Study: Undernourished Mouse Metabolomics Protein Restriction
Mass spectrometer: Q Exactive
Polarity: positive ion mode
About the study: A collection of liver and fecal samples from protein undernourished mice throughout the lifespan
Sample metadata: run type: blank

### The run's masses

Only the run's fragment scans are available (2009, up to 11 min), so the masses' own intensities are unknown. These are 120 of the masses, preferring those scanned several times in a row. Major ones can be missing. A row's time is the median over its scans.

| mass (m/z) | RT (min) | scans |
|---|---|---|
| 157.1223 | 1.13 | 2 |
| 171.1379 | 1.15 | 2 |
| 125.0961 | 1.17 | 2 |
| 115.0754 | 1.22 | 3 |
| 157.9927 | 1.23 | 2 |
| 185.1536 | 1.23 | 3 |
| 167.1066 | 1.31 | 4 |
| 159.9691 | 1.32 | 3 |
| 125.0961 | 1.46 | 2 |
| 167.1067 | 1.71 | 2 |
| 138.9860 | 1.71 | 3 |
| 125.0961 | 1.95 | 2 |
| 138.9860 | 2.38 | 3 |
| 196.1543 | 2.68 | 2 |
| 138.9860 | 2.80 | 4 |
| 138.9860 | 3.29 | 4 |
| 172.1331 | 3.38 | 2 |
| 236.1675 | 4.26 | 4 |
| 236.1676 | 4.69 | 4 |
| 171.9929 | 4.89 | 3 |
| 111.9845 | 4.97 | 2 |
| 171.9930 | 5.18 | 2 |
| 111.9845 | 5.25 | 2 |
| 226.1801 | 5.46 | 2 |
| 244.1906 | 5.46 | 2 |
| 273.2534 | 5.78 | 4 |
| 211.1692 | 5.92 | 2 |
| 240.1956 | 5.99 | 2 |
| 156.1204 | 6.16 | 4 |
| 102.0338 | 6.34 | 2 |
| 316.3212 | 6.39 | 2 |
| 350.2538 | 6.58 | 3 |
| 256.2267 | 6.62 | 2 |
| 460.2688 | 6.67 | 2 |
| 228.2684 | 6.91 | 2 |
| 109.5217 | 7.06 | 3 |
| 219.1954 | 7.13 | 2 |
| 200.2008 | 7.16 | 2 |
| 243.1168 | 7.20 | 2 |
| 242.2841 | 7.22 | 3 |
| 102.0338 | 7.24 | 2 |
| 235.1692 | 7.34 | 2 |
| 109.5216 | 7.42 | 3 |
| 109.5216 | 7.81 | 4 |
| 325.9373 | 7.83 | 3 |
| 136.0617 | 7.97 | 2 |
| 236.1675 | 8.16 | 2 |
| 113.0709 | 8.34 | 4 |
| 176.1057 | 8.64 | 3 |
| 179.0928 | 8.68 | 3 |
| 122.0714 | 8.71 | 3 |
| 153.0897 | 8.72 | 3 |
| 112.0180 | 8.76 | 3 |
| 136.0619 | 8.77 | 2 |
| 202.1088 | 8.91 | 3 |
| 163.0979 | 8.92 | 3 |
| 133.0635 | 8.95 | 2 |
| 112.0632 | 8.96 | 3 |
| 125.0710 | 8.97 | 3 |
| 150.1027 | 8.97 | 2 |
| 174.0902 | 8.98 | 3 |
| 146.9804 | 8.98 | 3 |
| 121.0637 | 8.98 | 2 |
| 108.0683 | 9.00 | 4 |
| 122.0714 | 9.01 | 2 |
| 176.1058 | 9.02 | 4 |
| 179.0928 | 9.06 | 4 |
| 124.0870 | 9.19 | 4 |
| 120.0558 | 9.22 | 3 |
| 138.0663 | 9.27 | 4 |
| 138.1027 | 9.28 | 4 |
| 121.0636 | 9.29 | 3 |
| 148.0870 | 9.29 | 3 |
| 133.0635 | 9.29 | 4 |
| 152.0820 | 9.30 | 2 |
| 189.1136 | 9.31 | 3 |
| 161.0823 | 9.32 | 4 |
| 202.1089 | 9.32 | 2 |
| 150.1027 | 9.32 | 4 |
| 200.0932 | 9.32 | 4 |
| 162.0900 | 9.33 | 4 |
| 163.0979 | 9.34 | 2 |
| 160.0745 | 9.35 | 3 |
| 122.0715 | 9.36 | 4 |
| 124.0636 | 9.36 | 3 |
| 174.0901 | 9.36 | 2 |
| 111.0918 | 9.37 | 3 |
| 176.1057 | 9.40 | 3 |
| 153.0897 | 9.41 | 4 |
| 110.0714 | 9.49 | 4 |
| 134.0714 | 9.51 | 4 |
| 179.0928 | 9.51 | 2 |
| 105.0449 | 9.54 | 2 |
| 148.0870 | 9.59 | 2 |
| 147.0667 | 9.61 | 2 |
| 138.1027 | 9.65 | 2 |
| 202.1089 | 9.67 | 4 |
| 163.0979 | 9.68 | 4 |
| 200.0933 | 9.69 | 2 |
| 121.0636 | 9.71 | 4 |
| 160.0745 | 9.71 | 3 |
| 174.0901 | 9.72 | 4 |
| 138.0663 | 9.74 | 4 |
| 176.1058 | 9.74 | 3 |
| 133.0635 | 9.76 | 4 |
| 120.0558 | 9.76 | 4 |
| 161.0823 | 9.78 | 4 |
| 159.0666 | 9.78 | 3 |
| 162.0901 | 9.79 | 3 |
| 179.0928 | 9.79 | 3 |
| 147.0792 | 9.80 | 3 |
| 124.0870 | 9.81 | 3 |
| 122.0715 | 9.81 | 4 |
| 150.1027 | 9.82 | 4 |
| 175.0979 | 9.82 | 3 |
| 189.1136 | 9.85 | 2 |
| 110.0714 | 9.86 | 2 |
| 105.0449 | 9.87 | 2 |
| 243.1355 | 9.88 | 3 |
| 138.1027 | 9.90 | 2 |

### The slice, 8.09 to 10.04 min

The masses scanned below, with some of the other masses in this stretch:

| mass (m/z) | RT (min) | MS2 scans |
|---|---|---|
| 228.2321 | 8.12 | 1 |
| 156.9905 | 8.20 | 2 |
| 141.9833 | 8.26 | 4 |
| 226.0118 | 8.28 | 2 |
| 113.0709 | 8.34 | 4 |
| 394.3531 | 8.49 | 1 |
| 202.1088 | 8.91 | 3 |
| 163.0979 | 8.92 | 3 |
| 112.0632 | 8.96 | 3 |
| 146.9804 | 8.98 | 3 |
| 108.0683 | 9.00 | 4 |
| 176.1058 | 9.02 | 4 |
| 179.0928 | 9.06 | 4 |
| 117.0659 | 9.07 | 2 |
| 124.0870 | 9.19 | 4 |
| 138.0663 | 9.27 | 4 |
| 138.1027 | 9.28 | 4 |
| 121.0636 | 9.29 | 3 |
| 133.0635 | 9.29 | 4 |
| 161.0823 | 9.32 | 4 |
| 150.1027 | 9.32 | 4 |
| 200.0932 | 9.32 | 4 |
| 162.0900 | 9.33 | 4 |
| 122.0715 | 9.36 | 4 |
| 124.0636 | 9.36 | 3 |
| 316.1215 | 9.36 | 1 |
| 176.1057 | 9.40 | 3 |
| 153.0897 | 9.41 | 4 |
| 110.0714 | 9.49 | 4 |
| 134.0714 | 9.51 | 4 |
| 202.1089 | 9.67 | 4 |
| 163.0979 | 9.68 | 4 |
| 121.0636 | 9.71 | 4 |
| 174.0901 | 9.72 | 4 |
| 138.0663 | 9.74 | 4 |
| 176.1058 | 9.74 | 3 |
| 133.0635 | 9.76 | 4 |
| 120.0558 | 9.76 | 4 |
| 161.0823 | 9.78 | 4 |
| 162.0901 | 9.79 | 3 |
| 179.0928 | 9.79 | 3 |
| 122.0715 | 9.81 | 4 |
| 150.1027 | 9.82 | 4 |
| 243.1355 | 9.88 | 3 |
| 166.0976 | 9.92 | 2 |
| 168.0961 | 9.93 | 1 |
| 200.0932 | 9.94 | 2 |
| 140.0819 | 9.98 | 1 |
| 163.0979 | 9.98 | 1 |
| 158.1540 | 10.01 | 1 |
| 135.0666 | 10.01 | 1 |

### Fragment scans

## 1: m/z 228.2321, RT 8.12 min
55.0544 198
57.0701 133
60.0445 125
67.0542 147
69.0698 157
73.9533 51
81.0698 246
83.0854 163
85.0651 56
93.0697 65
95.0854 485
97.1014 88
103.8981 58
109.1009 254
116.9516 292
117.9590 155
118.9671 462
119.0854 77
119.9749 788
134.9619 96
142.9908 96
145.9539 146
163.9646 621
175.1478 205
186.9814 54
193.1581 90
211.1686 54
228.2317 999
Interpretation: Ion formula probably C14H30NO+. A better scan would help confirm this.

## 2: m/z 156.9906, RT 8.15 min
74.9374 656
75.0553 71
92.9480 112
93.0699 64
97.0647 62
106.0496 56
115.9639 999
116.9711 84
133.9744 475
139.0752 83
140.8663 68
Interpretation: Likely inorganic or metal-containing ion. Estimated probability 0.80.

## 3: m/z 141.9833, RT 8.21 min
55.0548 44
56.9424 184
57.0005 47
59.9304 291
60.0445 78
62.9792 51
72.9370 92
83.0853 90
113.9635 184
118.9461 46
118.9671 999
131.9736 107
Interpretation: Likely inorganic or metal-containing ion. Estimated probability 0.80.

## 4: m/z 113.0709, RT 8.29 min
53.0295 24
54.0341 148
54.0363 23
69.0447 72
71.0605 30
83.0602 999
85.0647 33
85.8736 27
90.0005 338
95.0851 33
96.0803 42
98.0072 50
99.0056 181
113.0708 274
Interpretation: Likely formula C5H8N2O ([M+H]+, ion C5H9N2O+). A better scan would help confirm this. Estimated probability 0.72.
Peak assignments: 113.0708 = C5H9N2O+ precursor | 83.0602 = C4H7N2+ loss of CH2O | 69.0447 = C3H5N2+ loss of C2H4O | 54.0341 = C3H4N+ loss of C2H5NO

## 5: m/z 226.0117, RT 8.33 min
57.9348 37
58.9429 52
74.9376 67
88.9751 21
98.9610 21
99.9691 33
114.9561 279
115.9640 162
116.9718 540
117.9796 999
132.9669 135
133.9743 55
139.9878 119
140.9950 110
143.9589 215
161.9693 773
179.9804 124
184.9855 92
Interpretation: Likely inorganic or metal-containing ion. Estimated probability 0.80.

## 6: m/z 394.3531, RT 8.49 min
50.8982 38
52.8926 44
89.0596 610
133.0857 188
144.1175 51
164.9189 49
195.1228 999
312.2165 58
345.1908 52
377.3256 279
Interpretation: Likely formula C21H44O5 ([M+NH4]+, ion C21H48NO5+). Estimated probability 0.94.
Peak assignments: 377.3256 = C21H45O5+ loss of NH3 | 195.1228 = C8H19O5+
Chance of each structure for C21H44O5 [M+NH4]+: 2-[2-[2-(2-tridecoxyethoxy)ethoxy]ethoxy]ethanol, CCCCCCCCCCCCCOCCOCCOCCOCCO: 13% | 2-[2-[2-(2-tridecan-7-yloxyethoxy)ethoxy]ethoxy]ethanol, CCCCCCC(CCCCCC)OCCOCCOCCOCCO: 6% | CCCCCCCCCCCC(C)OCCOCCOCCOCCO (in silico): 4% | something else: 77%

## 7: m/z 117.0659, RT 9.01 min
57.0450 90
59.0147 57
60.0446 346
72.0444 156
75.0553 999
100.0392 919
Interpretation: Likely formula C4H8N2O2 ([M+H]+, ion C4H9N2O2+). Estimated probability 0.89. Class: Carboxylic acids and derivatives.
Peak assignments: 100.0392 = C4H6NO2+ loss of NH3 | 75.0553 = C2H7N2O+ loss of C2H2O | 72.0444 = C3H6NO+ loss of CH3NO | 60.0446 = C2H6NO+ loss of C2H3NO | 57.0450 = C2H5N2+ loss of C2H4O2
Chance of each structure for C4H8N2O2 [M+H]+: N-acetyl-2-aminoacetamide, CC(=O)NC(=O)CN: 14% | something else: 86%

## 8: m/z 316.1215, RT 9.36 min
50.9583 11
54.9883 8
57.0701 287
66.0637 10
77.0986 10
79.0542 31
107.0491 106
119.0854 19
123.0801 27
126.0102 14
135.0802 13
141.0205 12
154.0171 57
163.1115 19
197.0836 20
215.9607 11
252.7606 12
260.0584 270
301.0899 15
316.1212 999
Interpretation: Bumetrizole, C17H18ClN3O, [M+H]+, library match (level 2). SMILES Cc1cc(-n2nc3ccc(Cl)cc3n2)c(O)c(C(C)(C)C)c1 Stereochemistry is not determined.
Peak assignments: 316.1212 = C17H19ClN3O+ precursor | 260.0584 = C13H11ClN3O+ loss of C4H8 | 197.0836 = C10H14ClN2+ | 163.1115 = C11H15O+ | 154.0171 = C6H5ClN3+ | 141.0205 = C6H6ClN2+ | 135.0802 = C9H11O+ | 126.0102 = C6H5ClN+ | 123.0801 = C8H11O+ | 119.0854 = C9H11+ | 107.0491 = C7H7O+ | 79.0542 = C6H7+ | 57.0701 = C4H9+

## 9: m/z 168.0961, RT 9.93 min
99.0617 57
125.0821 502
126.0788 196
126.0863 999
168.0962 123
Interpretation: Composition C7H11N4O+; not identified further. The selected precursor is its M+1 isotope peak.

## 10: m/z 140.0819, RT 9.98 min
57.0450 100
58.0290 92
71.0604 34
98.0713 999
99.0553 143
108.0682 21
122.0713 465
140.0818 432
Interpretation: Likely formula C6H9N3O ([M+H]+, ion C6H10N3O+). Estimated probability 0.99.
Peak assignments: 140.0818 = C6H10N3O+ precursor | 122.0713 = C6H8N3+ loss of H2O | 99.0553 = C4H7N2O+ loss of C2H3N | 98.0713 = C4H8N3+ loss of C2H2O | 58.0290 = C2H4NO+ loss of C4H6N2 | 57.0450 = C2H5N2+ loss of C4H5NO
Chance of each structure for C6H9N3O [M+H]+: N-(1-methylpyrazol-4-yl)acetamide, CC(=O)Nc1cnn(C)c1: 7% | N-(2-methyl-1H-imidazol-5-yl)acetamide, CC(=O)Nc1cnc(C)[nH]1: 6% | something else: 87%

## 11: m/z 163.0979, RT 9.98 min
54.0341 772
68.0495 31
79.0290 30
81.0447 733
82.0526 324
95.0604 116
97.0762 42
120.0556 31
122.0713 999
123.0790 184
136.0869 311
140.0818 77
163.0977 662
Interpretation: Composition C8H11N4+; not identified further. Estimated probability 1.00.
Peak assignments: 163.0977 = C8H11N4+ precursor | 136.0869 = C7H10N3+ loss of HCN | 123.0790 = C6H9N3+• | 122.0713 = C6H8N3+ loss of C2H3N | 97.0762 = C5H9N2+ loss of C3H2N2 | 95.0604 = C5H7N2+ loss of C3H4N2 | 81.0447 = C4H5N2+ loss of C4H6N2 | 54.0341 = C3H4N+

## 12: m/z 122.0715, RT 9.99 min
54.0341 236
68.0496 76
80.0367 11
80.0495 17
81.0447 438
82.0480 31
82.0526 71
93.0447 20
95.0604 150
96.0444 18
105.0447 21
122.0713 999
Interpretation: Composition C6H8N3+; not identified further. Estimated probability 1.00.
Peak assignments: 122.0713 = C6H8N3+ precursor | 105.0447 = C6H5N2+ loss of NH3 | 95.0604 = C5H7N2+ loss of HCN | 93.0447 = C5H5N2+ loss of CH3N | 81.0447 = C4H5N2+ loss of C2H3N | 68.0496 = C4H6N+ loss of C2H2N2 | 54.0341 = C3H4N+ loss of C3H4N2

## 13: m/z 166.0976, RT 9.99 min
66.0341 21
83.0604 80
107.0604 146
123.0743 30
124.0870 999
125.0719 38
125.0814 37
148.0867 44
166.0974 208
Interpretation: Likely formula C8H11N3O ([M+H]+, ion C8H12N3O+). Estimated probability 0.99.
Peak assignments: 166.0974 = C8H12N3O+ precursor | 148.0867 = C8H10N3+ loss of H2O | 124.0870 = C6H10N3+ loss of C2H2O | 107.0604 = C6H7N2+ loss of C2H5NO | 83.0604 = C4H7N2+ loss of C4H5NO

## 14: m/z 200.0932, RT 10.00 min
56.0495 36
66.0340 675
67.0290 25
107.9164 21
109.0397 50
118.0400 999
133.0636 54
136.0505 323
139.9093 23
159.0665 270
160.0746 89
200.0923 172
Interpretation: Likely formula C10H9N5 ([M+H]+, ion C10H10N5+). Estimated probability 0.90.
Peak assignments: 200.0923 = C10H10N5+ precursor | 159.0665 = C8H7N4+ loss of C2H3N | 118.0400 = C6H4N3+ loss of C4H6N2 | 66.0340 = C4H4N+

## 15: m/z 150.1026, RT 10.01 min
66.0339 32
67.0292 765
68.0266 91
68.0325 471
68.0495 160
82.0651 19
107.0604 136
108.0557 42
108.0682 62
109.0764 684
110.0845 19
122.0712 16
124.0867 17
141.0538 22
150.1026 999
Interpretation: Composition C8H12N3+; not identified further. Estimated probability 0.98.
Peak assignments: 150.1026 = C8H12N3+ precursor | 109.0764 = C6H9N2+ loss of C2H3N | 108.0557 = C5H6N3+ loss of C3H6 | 107.0604 = C6H7N2+ loss of C2H5N | 68.0495 = C4H6N+ loss of C4H6N2 | 67.0292 = C3H3N2+ loss of C5H9N | 66.0339 = C4H4N+ loss of C4H8N2

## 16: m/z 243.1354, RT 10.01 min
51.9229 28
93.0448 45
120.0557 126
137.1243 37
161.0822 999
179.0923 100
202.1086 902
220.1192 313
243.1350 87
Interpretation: Composition C12H15N6+; not identified further. Another ion of the same compound would help confirm this. Estimated probability 0.98.
Peak assignments: 243.1350 = C12H15N6+ precursor | 202.1086 = C10H12N5+ loss of C2H3N | 161.0822 = C8H9N4+ loss of C4H6N2 | 120.0557 = C6H6N3+ | 93.0448 = C5H5N2+

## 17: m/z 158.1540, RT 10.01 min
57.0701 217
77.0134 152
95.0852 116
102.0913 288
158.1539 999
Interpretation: Likely formula C9H19NO ([M+H]+, ion C9H20NO+). Estimated probability 0.92.
Peak assignments: 158.1539 = C9H20NO+ precursor | 102.0913 = C5H12NO+ loss of C4H8 | 95.0852 = C7H11+ | 57.0701 = C4H9+
Chance of each structure for C9H19NO [M+H]+: N,N-dibutylformamide, CCCCN(C=O)CCCC: 42% | N-tert-butyl-2,2-dimethylpropanamide, CC(C)(C)NC(=O)C(C)(C)C: 6% | something else: 52%

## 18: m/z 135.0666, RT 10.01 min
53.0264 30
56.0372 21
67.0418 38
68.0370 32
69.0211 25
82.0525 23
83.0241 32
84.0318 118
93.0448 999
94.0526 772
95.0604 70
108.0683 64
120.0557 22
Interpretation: Likely formula C6H6N4 ([M+H]+, ion C6H7N4+). Estimated probability 0.87.
Peak assignments: 95.0604 = C5H7N2+ loss of CN2 | 94.0526 = C5H6N2+• | 93.0448 = C5H5N2+ loss of CH2N2

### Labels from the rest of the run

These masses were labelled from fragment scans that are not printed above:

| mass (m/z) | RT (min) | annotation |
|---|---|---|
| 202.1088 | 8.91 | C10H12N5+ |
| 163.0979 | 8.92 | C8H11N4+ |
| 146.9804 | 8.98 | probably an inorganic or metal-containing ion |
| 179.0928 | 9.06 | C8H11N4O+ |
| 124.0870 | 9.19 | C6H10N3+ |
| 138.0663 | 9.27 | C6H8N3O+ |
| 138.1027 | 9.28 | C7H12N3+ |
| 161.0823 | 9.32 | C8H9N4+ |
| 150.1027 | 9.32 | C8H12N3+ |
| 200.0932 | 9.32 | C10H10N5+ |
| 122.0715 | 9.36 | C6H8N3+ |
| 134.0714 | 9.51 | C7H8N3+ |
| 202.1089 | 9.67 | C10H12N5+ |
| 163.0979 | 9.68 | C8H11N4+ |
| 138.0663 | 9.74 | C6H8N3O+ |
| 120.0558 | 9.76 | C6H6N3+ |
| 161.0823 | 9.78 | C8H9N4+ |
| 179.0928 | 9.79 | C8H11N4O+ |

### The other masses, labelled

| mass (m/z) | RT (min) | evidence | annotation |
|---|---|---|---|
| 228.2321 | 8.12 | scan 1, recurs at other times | tentatively C14H30NO+ (perhaps background, or a peak's tail) |
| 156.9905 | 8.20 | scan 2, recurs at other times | probably an inorganic or metal-containing ion (perhaps background, or a peak's tail) |
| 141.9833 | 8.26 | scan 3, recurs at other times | probably an inorganic or metal-containing ion (perhaps background, or a peak's tail) |
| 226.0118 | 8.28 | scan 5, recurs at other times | probably an inorganic or metal-containing ion (perhaps background, or a peak's tail) |
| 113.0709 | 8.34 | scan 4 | probably C5H8N2O [M+H]+ |
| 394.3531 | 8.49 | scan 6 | probably C21H44O5 [M+NH4]+ |
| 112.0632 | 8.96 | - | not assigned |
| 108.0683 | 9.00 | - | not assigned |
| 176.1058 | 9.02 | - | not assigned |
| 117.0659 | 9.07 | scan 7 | probably C4H8N2O2 [M+H]+ |
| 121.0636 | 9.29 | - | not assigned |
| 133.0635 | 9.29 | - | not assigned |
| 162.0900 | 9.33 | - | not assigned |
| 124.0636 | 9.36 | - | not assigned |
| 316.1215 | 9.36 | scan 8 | putatively Bumetrizole, C17H18ClN3O [M+H]+, usually a lab contaminant |
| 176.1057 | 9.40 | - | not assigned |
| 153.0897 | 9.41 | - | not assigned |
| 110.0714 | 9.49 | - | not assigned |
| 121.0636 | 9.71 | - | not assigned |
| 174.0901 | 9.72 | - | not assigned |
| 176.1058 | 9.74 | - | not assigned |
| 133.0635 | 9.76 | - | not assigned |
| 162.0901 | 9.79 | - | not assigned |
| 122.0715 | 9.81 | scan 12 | C6H8N3+ |
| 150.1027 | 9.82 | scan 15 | C8H12N3+ |
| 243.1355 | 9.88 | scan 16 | probably C12H15N6+ |
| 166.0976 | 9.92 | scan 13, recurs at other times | probably C8H11N3O [M+H]+ (perhaps background, or a peak's tail) |
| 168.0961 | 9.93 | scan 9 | perhaps an isotope peak of C7H11N4O+ |
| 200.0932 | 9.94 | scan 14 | probably C10H9N5 [M+H]+ |
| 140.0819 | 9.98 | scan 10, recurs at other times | probably C6H9N3O [M+H]+ (perhaps background, or a peak's tail) |
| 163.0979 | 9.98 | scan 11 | C8H11N4+ |
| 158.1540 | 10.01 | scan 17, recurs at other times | probably C9H19NO [M+H]+ (perhaps background, or a peak's tail) |
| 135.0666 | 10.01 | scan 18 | probably C6H6N4 [M+H]+ |